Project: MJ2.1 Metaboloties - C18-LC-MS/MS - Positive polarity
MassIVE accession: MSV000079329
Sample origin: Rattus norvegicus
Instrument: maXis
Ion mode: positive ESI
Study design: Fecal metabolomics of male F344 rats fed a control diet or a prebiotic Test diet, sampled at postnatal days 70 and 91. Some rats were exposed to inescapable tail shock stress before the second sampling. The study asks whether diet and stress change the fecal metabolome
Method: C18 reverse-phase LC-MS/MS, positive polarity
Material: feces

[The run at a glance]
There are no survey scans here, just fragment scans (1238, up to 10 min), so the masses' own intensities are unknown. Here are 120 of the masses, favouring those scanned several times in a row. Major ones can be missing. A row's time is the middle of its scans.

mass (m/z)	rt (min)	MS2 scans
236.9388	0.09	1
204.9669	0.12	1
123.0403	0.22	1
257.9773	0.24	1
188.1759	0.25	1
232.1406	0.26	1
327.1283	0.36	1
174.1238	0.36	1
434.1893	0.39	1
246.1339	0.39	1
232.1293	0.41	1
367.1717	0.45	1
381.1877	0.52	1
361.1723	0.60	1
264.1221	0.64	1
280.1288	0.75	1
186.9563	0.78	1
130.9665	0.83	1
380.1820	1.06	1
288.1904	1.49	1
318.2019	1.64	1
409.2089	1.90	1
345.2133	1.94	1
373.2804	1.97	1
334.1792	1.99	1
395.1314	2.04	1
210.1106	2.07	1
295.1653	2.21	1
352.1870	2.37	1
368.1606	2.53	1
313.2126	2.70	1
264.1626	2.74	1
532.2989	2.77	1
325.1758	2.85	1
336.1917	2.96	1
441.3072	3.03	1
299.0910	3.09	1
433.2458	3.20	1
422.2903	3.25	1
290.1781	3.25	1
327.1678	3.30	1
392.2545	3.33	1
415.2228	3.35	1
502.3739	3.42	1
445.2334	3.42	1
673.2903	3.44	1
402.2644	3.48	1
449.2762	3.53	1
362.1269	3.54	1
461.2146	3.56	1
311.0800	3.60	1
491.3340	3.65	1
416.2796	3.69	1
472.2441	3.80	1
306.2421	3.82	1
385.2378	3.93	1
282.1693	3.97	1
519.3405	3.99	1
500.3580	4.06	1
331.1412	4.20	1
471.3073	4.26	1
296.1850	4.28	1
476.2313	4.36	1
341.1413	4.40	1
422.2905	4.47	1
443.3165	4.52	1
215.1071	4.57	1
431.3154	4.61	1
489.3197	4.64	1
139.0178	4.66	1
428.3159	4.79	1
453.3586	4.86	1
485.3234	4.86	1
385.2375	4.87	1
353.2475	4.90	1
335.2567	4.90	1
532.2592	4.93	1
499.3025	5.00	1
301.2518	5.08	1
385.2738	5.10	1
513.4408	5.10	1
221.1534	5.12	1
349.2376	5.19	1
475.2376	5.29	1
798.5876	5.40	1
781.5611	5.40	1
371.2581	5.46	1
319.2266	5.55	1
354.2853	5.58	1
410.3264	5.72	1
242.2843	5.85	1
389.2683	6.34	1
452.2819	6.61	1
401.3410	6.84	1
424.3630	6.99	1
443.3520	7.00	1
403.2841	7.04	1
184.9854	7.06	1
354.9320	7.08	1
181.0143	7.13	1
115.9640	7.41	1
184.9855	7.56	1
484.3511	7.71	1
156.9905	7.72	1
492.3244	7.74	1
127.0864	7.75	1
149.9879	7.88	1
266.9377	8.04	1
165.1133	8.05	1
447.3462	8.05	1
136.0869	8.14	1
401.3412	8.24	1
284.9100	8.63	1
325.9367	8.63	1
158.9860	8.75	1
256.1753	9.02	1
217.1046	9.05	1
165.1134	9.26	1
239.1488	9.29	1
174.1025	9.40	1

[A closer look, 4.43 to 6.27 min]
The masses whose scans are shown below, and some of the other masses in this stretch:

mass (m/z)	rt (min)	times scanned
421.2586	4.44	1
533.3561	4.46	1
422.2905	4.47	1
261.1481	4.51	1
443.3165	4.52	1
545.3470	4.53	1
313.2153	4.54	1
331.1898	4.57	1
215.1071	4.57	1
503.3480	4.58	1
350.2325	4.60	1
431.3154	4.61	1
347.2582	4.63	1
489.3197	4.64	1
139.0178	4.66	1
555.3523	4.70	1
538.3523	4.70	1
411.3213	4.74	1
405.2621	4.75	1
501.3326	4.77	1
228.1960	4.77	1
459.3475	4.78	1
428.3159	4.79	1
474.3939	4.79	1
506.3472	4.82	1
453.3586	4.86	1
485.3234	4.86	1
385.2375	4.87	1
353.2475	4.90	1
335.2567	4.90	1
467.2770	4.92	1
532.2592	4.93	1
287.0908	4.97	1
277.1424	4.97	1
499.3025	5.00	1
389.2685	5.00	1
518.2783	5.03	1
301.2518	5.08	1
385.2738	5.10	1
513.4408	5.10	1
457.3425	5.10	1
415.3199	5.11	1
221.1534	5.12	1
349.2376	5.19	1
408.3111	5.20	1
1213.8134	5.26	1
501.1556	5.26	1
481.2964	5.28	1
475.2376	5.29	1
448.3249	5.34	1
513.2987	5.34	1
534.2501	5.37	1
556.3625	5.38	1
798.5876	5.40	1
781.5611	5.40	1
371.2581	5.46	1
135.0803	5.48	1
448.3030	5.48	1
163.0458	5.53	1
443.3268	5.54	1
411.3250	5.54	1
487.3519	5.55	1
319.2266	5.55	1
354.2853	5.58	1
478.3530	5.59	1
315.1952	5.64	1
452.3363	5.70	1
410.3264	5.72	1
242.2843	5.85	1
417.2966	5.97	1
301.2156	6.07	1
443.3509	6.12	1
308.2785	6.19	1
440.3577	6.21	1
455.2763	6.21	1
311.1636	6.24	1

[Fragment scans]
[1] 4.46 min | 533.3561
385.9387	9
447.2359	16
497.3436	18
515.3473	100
Ion formula probably C28H50N2NaO6+. (p = 0.53).
Fragment ions: m/z 515.3473 C28H48N2NaO5+

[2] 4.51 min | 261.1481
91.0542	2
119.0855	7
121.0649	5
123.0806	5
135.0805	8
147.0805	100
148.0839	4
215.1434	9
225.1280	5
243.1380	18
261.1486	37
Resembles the [M+H]+ spectrum of 5-Methylmellein (Cc1ccc(O)c2c1CC(C)OC2=O, m/z 193.0859); the precursor differs by +C5H8. (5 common, 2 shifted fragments) Formula C16H20O3, [M+H]+. Treat the relationship as a lead only.
Fragment ions: m/z 261.1486 C16H21O3+ precursor; m/z 243.1380 C16H19O2+; m/z 215.1434 C15H19O+; m/z 147.0805 C10H11O+; m/z 123.0806 C8H11O+; m/z 119.0855 C9H11+; m/z 91.0542 C7H7+

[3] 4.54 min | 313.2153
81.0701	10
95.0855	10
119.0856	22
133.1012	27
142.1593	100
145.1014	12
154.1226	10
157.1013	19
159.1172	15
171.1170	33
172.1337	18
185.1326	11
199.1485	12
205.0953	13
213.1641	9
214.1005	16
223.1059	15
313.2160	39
Ion formula probably C21H29O2+.

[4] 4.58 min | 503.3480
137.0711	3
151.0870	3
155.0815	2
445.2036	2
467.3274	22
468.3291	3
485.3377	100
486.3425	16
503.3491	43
Formula only (level 4): ion C29H47N2O5+; adduct uncertain.
Fragment ions: m/z 503.3491 C29H47N2O5+ precursor; m/z 485.3377 C29H45N2O4+; m/z 467.3274 C29H43N2O3+

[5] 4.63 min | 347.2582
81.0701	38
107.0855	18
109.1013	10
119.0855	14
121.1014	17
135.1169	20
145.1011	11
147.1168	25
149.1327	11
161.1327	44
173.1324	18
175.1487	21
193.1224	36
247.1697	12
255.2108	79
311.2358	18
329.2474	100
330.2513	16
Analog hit: ChenoDeoxyCholic acid | CC(CCC(=O)O)C1CCC2C3C(O)CC4CC(O)CCC4(C)C3CCC12C | [M+H-H2O]+ | delta -28.0313 | -C2H4. (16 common, 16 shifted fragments) That gives C22H35O3+. Treat the relationship as a lead only.
Fragment ions: m/z 329.2474 C22H33O2+; m/z 311.2358 C22H31O+; m/z 247.1697 C16H23O2+; m/z 193.1224 C12H17O2+; m/z 175.1487 C13H19+; m/z 173.1324 C13H17+; m/z 161.1327 C12H17+; m/z 149.1327 C11H17+; m/z 147.1168 C11H15+; m/z 145.1011 C11H13+; m/z 135.1169 C10H15+; m/z 121.1014 C9H13+; m/z 119.0855 C9H11+; m/z 109.1013 C8H13+; m/z 107.0855 C8H11+; m/z 81.0701 C6H9+

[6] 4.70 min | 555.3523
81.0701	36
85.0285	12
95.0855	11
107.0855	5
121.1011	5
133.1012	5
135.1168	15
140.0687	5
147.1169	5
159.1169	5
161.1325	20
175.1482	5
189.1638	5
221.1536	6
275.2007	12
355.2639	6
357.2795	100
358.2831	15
C30H51O9+; most likely C30H50O9 as [M+H]+. No structure assigned. (p = 0.95). Likely class: Steroids and steroid derivatives.
Possible structures for C30H50O9 [M+H]+ (probability): CC(CCC(=O)O)C1CCC2C3CC(OC4OC(CO)C(O)C(O)C4O)C4CC(O)CCC4(C)C3CCC12C, p=0.10; CC(CCC(=O)O)C1CCC2C3CCC4CC(OC5OC(CO)C(O)C(O)C5O)CCC4(C)C3CC(O)C12C, p=0.05; something else, p=0.85
Fragment ions: m/z 357.2795 C24H37O2+; m/z 275.2007 C18H27O2+; m/z 221.1536 C14H21O2+; m/z 189.1638 C14H21+; m/z 175.1482 C13H19+; m/z 161.1325 C12H17+; m/z 159.1169 C12H15+; m/z 147.1169 C11H15+; m/z 135.1168 C10H15+; m/z 133.1012 C10H13+; m/z 121.1011 C9H13+; m/z 107.0855 C8H11+; m/z 95.0855 C7H11+; m/z 85.0285 C4H5O2+; m/z 81.0701 C6H9+

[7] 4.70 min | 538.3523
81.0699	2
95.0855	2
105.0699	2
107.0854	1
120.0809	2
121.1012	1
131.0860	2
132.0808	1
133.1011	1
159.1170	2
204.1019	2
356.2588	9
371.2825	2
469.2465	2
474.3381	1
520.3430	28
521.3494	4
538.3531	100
Ion formula probably C33H48NO5+. This ion alone may not settle the call. (p = 0.58).
Fragment ions: m/z 538.3531 C33H48NO5+ precursor; m/z 520.3430 C33H46NO4+; m/z 356.2588 C23H34NO2+; m/z 204.1019 C12H14NO2+; m/z 159.1170 C12H15+; m/z 131.0860 C10H11+; m/z 120.0809 C8H10N+; m/z 107.0854 C8H11+; m/z 105.0699 C8H9+; m/z 95.0855 C7H11+; m/z 81.0699 C6H9+

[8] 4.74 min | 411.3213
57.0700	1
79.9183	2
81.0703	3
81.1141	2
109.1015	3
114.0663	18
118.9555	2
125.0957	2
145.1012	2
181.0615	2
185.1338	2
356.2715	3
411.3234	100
Low-mass fragments fit 145.1012 C11H13+, 114.0663 C4H8N3O+, 109.1015 C8H13+, 81.0703 C6H9+, 57.0700 C4H9+. No formula scored well. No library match.

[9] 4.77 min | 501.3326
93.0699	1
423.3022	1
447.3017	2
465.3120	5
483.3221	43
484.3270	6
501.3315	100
Level 4: C29H44N2O5 | [M+H]+.
Fragment ions: m/z 501.3315 C29H45N2O5+ precursor; m/z 483.3221 C29H43N2O4+; m/z 465.3120 C29H41N2O3+; m/z 447.3017 C29H39N2O2+

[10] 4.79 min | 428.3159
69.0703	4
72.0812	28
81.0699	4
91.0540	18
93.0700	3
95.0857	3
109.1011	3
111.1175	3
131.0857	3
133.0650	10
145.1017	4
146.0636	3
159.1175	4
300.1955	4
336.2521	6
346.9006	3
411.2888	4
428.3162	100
Ion formula C27H42NO3+; adduct and structure open. (p = 1.00).
Fragment ions: m/z 428.3162 C27H42NO3+ precursor; m/z 411.2888 C27H39O3+; m/z 336.2521 C20H34NO3+; m/z 300.1955 C19H26NO2+; m/z 159.1175 C12H15+; m/z 145.1017 C11H13+; m/z 133.0650 C9H9O+; m/z 131.0857 C10H11+; m/z 111.1175 C8H15+; m/z 109.1011 C8H13+; m/z 95.0857 C7H11+; m/z 93.0700 C7H9+; m/z 91.0540 C7H7+; m/z 81.0699 C6H9+; m/z 72.0812 C4H10N+; m/z 69.0703 C5H9+

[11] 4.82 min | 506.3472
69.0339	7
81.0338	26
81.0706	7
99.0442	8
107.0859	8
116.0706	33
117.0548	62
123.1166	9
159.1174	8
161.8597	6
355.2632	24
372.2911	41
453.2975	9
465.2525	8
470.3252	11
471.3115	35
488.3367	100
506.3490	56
Ion formula C29H48NO6+; adduct and structure open. (p = 0.98). Likely class: Steroids and steroid derivatives.
Fragment ions: m/z 506.3490 C29H48NO6+ precursor; m/z 488.3367 C29H46NO5+; m/z 471.3115 C29H43O5+; m/z 470.3252 C29H44NO4+; m/z 372.2911 C24H38NO2+; m/z 355.2632 C24H35O2+; m/z 159.1174 C12H15+; m/z 123.1166 C9H15+; m/z 117.0548 C5H9O3+; m/z 116.0706 C5H10NO2+; m/z 107.0859 C8H11+; m/z 99.0442 C5H7O2+; m/z 81.0706 C6H9+; m/z 81.0338 C5H5O+; m/z 69.0339 C4H5O+

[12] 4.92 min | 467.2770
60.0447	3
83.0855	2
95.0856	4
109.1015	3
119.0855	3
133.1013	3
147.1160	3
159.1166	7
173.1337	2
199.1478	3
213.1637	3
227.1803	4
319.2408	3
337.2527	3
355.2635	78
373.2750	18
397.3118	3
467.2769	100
Ion formula C27H40NaO5+; adduct and structure open. This ion alone may not settle the call. (p = 0.93).
Fragment ions: m/z 467.2769 C27H40NaO5+ precursor; m/z 373.2750 C24H37O3+; m/z 355.2635 C24H35O2+; m/z 337.2527 C24H33O+; m/z 227.1803 C17H23+; m/z 213.1637 C16H21+; m/z 159.1166 C12H15+; m/z 109.1015 C8H13+; m/z 95.0856 C7H11+

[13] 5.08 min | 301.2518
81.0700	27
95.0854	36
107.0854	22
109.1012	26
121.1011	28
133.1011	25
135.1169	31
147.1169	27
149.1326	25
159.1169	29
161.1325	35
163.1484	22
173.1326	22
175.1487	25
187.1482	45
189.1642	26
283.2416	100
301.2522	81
Ion formula C21H33O+; adduct and structure open. (p = 1.00). Likely class: Steroids and steroid derivatives.
Fragment ions: m/z 301.2522 C21H33O+ precursor; m/z 283.2416 C21H31+; m/z 189.1642 C14H21+; m/z 187.1482 C14H19+; m/z 175.1487 C13H19+; m/z 173.1326 C13H17+; m/z 163.1484 C12H19+; m/z 161.1325 C12H17+; m/z 159.1169 C12H15+; m/z 149.1326 C11H17+; m/z 147.1169 C11H15+; m/z 135.1169 C10H15+; m/z 133.1011 C10H13+; m/z 121.1011 C9H13+; m/z 109.1012 C8H13+; m/z 107.0854 C8H11+; m/z 95.0854 C7H11+; m/z 81.0700 C6H9+

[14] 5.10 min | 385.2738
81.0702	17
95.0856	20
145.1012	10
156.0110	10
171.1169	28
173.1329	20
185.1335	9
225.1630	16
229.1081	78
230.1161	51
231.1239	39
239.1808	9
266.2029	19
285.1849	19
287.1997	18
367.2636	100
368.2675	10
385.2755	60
Ion formula C25H37O3+; adduct and structure open. (p = 1.00). Likely class: Steroids and steroid derivatives.
Fragment ions: m/z 385.2755 C25H37O3+ precursor; m/z 367.2636 C25H35O2+; m/z 287.1997 C19H27O2+; m/z 285.1849 C19H25O2+; m/z 266.2029 C20H26+•; m/z 225.1630 C17H21+; m/z 185.1335 C14H17+; m/z 173.1329 C13H17+; m/z 171.1169 C13H15+; m/z 145.1012 C11H13+; m/z 95.0856 C7H11+; m/z 81.0702 C6H9+

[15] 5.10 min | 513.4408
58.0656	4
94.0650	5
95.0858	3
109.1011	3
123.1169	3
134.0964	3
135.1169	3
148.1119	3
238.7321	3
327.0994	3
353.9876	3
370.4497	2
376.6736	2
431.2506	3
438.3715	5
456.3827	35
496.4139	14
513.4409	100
C33H57N2O2+ fits the precursor's mass; [M+H]+ of C33H56N2O2. Structure not assigned.
Fragment ions: m/z 513.4409 C33H57N2O2+ precursor; m/z 496.4139 C33H54NO2+; m/z 456.3827 C30H50NO2+; m/z 438.3715 C30H48NO+; m/z 148.1119 C10H14N+; m/z 135.1169 C10H15+; m/z 134.0964 C9H12N+; m/z 123.1169 C9H15+; m/z 109.1011 C8H13+; m/z 95.0858 C7H11+; m/z 94.0650 C6H8N+; m/z 58.0656 C3H8N+

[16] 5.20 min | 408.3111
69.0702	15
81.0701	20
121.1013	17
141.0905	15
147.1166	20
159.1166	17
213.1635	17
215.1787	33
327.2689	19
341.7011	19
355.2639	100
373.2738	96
Ion formula C24H42NO4+; adduct and structure open. (p = 1.00). Likely class: Steroids and steroid derivatives.
Fragment ions: m/z 373.2738 C24H37O3+; m/z 355.2639 C24H35O2+; m/z 327.2689 C23H35O+; m/z 215.1787 C16H23+; m/z 213.1635 C16H21+; m/z 159.1166 C12H15+; m/z 147.1166 C11H15+; m/z 141.0905 C8H13O2+; m/z 121.1013 C9H13+; m/z 81.0701 C6H9+; m/z 69.0702 C5H9+

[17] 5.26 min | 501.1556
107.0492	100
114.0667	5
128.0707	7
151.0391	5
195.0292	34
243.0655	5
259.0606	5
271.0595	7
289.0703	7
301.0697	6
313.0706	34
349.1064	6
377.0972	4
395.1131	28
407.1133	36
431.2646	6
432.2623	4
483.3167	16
C29H25O8+; most likely C29H24O8 as [M+H]+. No structure assigned. (p = 0.94). Likely class: Diarylheptanoids.
Possible structures for C29H24O8 [M+H]+ (probability): gericudranin D, O=C1c2c(O)c(Cc3ccc(O)cc3)c(O)c(Cc3ccc(O)cc3)c2OC(c2ccc(O)cc2)C1O, p=0.13; something else, p=0.87
Fragment ions: m/z 407.1133 C23H19O7+; m/z 395.1131 C22H19O7+; m/z 349.1064 C21H17O5+; m/z 313.0706 C17H13O6+; m/z 301.0697 C16H13O6+; m/z 289.0703 C15H13O6+; m/z 271.0595 C15H11O5+; m/z 259.0606 C14H11O5+; m/z 243.0655 C14H11O4+; m/z 195.0292 C9H7O5+; m/z 151.0391 C8H7O3+; m/z 107.0492 C7H7O+

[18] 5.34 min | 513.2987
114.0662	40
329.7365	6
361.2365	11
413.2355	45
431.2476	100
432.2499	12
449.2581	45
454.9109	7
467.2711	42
Ion formula probably C29H46KO5+. This ion alone may not settle the call. Much of the strong signal is not assigned to this ion.

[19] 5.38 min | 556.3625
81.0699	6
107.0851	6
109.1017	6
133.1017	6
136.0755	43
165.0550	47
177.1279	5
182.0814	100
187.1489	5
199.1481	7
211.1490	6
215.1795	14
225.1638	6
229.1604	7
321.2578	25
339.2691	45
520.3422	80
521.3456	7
[M+H]+, C33H49NO6, CC(CCC(=O)NC(Cc1ccc(O)cc1)C(=O)O)C1CCC2C3CCC4CC(O)CCC4(C)C3CC(O)C12C, Tyr-DCA [level 2] Could also be Tyr-CDCA (CC(CCC(=O)NC(Cc1ccc(O)cc1)C(=O)O)C1CCC2C3C(O)CC4CC(O)CCC4(C)C3CCC12C).
Fragment ions: m/z 520.3422 C33H46NO4+; m/z 339.2691 C24H35O+; m/z 321.2578 C24H33+; m/z 225.1638 C17H21+; m/z 215.1795 C16H23+; m/z 211.1490 C16H19+; m/z 199.1481 C15H19+; m/z 187.1489 C14H19+; m/z 182.0814 C9H12NO3+; m/z 177.1279 C12H17O+; m/z 165.0550 C9H9O3+; m/z 136.0755 C8H10NO+; m/z 133.1017 C10H13+; m/z 109.1017 C8H13+; m/z 107.0851 C8H11+; m/z 81.0699 C6H9+

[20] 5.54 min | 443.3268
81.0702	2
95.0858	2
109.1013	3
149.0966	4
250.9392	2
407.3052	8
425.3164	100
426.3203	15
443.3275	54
Formula C27H42N2O3 ([M+H]+), rings plus double bonds: 8. No structure assigned.
Fragment ions: m/z 443.3275 C27H43N2O3+ precursor; m/z 425.3164 C27H41N2O2+; m/z 407.3052 C27H39N2O+; m/z 149.0966 C10H13O+

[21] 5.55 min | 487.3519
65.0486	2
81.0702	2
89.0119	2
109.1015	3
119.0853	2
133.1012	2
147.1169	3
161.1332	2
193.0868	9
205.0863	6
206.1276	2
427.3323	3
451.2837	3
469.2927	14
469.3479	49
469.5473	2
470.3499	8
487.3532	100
Low-mass fragments fit 147.1169 C11H15+, 109.1015 C8H13+. No formula scored well. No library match.

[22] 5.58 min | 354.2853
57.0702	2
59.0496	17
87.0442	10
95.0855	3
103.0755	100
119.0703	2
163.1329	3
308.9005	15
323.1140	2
C17H40NO6+; most likely C17H36O6 as [M+NH4]+. No structure assigned. (p = 0.93).
Possible structures for C17H36O6 [M+NH4]+ (probability): CCCCOCCOCCOCOCCOCCOCCCC, p=0.42; something else, p=0.58
Fragment ions: m/z 103.0755 C5H11O2+; m/z 87.0442 C4H7O2+; m/z 59.0496 C3H7O+

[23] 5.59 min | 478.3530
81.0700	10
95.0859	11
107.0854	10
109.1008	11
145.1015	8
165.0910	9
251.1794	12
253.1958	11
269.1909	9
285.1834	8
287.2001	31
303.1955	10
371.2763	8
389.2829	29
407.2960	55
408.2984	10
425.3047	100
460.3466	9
C28H48NO5+; most likely C28H44O5 as [M+NH4]+. No structure assigned. (p = 0.94). Likely class: Steroids and steroid derivatives.
Fragment ions: m/z 425.3047 C28H41O3+; m/z 407.2960 C28H39O2+; m/z 389.2829 C28H37O+; m/z 303.1955 C19H27O3+; m/z 287.2001 C19H27O2+; m/z 253.1958 C19H25+; m/z 251.1794 C19H23+; m/z 165.0910 C10H13O2+; m/z 145.1015 C11H13+; m/z 109.1008 C8H13+; m/z 107.0854 C8H11+; m/z 95.0859 C7H11+; m/z 81.0700 C6H9+

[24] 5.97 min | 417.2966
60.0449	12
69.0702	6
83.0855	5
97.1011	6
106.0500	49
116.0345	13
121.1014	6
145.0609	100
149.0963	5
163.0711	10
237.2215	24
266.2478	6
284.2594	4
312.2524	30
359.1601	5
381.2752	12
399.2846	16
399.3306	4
C21H41N2O6+; most likely C21H40N2O6 as [M+H]+. No structure assigned. (p = 0.97). Likely class: Carboxylic acids and derivatives.
Possible structures for C21H40N2O6 [M+H]+ (probability): CCCCCCCCCCCCCC(O)CC(=O)NCC(=O)NC(CO)C(=O)O (in silico), p=0.15; CC(C)CCCCCCCCCCC(O)CC(=O)NCC(=O)NC(CO)C(=O)O (in silico), p=0.06; something else, p=0.79
Fragment ions: m/z 399.2846 C21H39N2O5+; m/z 381.2752 C21H37N2O4+; m/z 312.2524 C18H34NO3+; m/z 284.2594 C17H34NO2+; m/z 266.2478 C17H32NO+; m/z 237.2215 C16H29O+; m/z 163.0711 C5H11N2O4+; m/z 149.0963 C10H13O+; m/z 145.0609 C5H9N2O3+; m/z 121.1014 C9H13+; m/z 116.0345 C4H6NO3+; m/z 106.0500 C3H8NO3+; m/z 97.1011 C7H13+; m/z 83.0855 C6H11+; m/z 69.0702 C5H9+; m/z 60.0449 C2H6NO+

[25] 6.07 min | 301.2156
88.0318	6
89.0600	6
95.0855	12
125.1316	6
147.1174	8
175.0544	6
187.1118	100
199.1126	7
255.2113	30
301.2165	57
[M+H]+ of C20H28O2, probably dehydroabietic acid, CC(C)c1ccc2c(c1)CCC1C(C)(C(=O)O)CCCC21C. (p = 0.75).
Possible structures for C20H28O2 [M+H]+ (probability): dehydroabietic acid, CC(C)c1ccc2c(c1)CCC1C(C)(C(=O)O)CCCC21C, p=0.75; CC(C)c1ccc2c(c1)CC(O)C1C(C)(C=O)CCCC21C, p=0.04; 7-oxodehydroabietinol, CC(C)c1ccc2c(c1)C(=O)CC1C(C)(CO)CCCC21C, p=0.04; CC(C)(O)c1ccc2c(c1)CCC1C(C)(C=O)CCCC21C, p=0.03; something else, p=0.14
Fragment ions: m/z 301.2165 C20H29O2+ precursor; m/z 255.2113 C19H27+; m/z 199.1126 C14H15O+; m/z 187.1118 C13H15O+; m/z 147.1174 C11H15+; m/z 125.1316 C9H17+; m/z 95.0855 C7H11+

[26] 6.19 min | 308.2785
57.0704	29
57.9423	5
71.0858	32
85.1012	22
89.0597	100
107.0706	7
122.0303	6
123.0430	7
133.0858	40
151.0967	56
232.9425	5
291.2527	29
C16H38NO4+; most likely C16H34O4 as [M+NH4]+. No structure assigned. (p = 0.97). Likely class: Organooxygen compounds.
Possible structures for C16H34O4 [M+NH4]+ (probability): 2-[2-(2-decoxyethoxy)ethoxy]ethanol, CCCCCCCCCCOCCOCCOCCO, p=0.49; 2-[2-[2-(8-methylnonoxy)ethoxy]ethoxy]ethanol, CC(C)CCCCCCCOCCOCCOCCO, p=0.14; 2-[2-[2-(3-methylnonoxy)ethoxy]ethoxy]ethanol, CCCCCCC(C)CCOCCOCCOCCO, p=0.06; 2-[2-[2-(7-methylnonoxy)ethoxy]ethoxy]ethanol, CCC(C)CCCCCCOCCOCCOCCO, p=0.04; something else, p=0.27
Fragment ions: m/z 291.2527 C16H35O4+; m/z 151.0967 C6H15O4+; m/z 107.0706 C4H11O3+; m/z 85.1012 C6H13+; m/z 71.0858 C5H11+; m/z 57.0704 C4H9+

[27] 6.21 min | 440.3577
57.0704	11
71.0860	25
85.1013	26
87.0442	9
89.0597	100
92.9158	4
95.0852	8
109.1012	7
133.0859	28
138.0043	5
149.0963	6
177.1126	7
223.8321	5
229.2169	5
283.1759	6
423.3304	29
C22H50NO7+; most likely C22H46O7 as [M+NH4]+. No structure assigned. (p = 0.94). Likely class: Organooxygen compounds.
Possible structures for C22H46O7 [M+NH4]+ (probability): CCCCCCCCCCOCCOCCOCCOCCOCCOCCO, p=0.45; CC(C)CCCCCCCOCCOCCOCCOCCOCCOCCO, p=0.06; something else, p=0.49
Fragment ions: m/z 423.3304 C22H47O7+; m/z 283.1759 C12H27O7+; m/z 229.2169 C14H29O2+; m/z 177.1126 C8H17O4+; m/z 149.0963 C10H13O+; m/z 133.0859 C6H13O3+; m/z 109.1012 C8H13+; m/z 95.0852 C7H11+; m/z 89.0597 C4H9O2+; m/z 87.0442 C4H7O2+; m/z 85.1013 C6H13+; m/z 71.0860 C5H11+; m/z 57.0704 C4H9+

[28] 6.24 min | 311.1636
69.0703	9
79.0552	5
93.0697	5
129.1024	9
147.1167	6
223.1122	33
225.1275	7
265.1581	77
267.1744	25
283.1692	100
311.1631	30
Ion formula C20H23O3+; adduct and structure open. (p = 0.97).
Fragment ions: m/z 311.1631 C20H23O3+ precursor; m/z 283.1692 C19H23O2+; m/z 267.1744 C19H23O+; m/z 265.1581 C19H21O+; m/z 225.1275 C16H17O+; m/z 223.1122 C16H15O+; m/z 147.1167 C11H15+; m/z 93.0697 C7H9+; m/z 79.0552 C6H7+; m/z 69.0703 C5H9+

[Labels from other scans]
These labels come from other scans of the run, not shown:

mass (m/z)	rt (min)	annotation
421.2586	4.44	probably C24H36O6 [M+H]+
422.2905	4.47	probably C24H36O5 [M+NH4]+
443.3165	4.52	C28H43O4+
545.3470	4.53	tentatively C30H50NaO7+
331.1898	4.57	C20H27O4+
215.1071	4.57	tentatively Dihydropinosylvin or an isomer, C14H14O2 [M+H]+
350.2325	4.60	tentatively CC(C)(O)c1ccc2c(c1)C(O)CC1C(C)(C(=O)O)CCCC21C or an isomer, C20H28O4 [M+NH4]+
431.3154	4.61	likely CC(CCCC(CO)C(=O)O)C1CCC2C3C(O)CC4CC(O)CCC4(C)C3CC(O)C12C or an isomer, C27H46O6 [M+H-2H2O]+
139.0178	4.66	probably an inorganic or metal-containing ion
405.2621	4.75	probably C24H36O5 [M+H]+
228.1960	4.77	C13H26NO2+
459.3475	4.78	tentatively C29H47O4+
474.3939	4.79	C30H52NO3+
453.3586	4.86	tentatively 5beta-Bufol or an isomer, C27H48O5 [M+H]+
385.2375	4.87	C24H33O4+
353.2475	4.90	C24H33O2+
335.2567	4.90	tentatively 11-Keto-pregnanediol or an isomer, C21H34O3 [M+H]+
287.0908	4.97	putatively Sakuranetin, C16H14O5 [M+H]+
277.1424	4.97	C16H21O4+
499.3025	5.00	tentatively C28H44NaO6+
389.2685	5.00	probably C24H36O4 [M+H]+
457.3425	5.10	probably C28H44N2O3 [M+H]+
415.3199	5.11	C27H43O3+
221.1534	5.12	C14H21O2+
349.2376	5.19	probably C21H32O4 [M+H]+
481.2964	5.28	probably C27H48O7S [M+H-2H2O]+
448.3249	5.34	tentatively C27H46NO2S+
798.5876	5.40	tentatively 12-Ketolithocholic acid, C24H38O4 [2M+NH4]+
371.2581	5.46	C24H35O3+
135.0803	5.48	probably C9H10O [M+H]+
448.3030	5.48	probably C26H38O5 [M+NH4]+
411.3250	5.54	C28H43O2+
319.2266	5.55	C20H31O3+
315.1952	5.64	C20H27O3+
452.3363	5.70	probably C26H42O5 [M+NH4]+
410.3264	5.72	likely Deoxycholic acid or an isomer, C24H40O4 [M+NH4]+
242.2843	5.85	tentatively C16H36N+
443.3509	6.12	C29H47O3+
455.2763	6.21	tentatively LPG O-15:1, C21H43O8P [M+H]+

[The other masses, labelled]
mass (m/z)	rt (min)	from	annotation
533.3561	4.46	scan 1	tentatively C28H50N2NaO6+
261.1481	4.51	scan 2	probably C16H20O3 [M+H]+
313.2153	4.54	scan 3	tentatively C21H29O2+
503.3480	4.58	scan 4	C29H47N2O5+
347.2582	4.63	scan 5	C22H35O3+
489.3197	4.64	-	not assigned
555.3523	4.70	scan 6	probably C30H50O9 [M+H]+
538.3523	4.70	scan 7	tentatively C33H48NO5+
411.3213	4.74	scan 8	not assigned
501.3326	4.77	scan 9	probably C29H44N2O5 [M+H]+
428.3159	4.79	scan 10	C27H42NO3+
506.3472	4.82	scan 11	C29H48NO6+
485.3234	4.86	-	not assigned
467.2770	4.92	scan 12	probably C27H40NaO5+
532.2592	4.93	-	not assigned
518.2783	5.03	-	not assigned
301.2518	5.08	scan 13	C21H33O+
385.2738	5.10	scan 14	C25H37O3+
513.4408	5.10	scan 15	probably C33H56N2O2 [M+H]+
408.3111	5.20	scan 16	C24H42NO4+
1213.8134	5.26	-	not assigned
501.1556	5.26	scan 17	probably C29H24O8 [M+H]+
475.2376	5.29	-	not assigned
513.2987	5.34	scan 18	tentatively C29H46KO5+ (the spectrum may be mixed)
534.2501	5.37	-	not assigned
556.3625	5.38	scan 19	putatively Tyr-DCA or an isomer, C33H49NO6 [M+H]+
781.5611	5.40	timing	probably [2M+H]+ of the molecule that gives 798.5876 (tentatively 12-Ketolithocholic acid)
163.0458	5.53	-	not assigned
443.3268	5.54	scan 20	probably C27H42N2O3 [M+H]+
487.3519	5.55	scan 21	not assigned
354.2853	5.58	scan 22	probably C17H36O6 [M+NH4]+
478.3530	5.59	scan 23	probably C28H44O5 [M+NH4]+
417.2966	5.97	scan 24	probably C21H40N2O6 [M+H]+
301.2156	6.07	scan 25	likely dehydroabietic acid, C20H28O2 [M+H]+
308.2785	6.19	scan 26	probably C16H34O4 [M+NH4]+
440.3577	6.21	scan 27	probably C22H46O7 [M+NH4]+
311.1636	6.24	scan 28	C20H23O3+

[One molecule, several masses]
- At 5.40 min, 2 masses probably come from one molecule, tentatively 12-Ketolithocholic acid (C24H38O4): 798.5876 [2M+NH4]+ and 781.5611 [2M+H]+.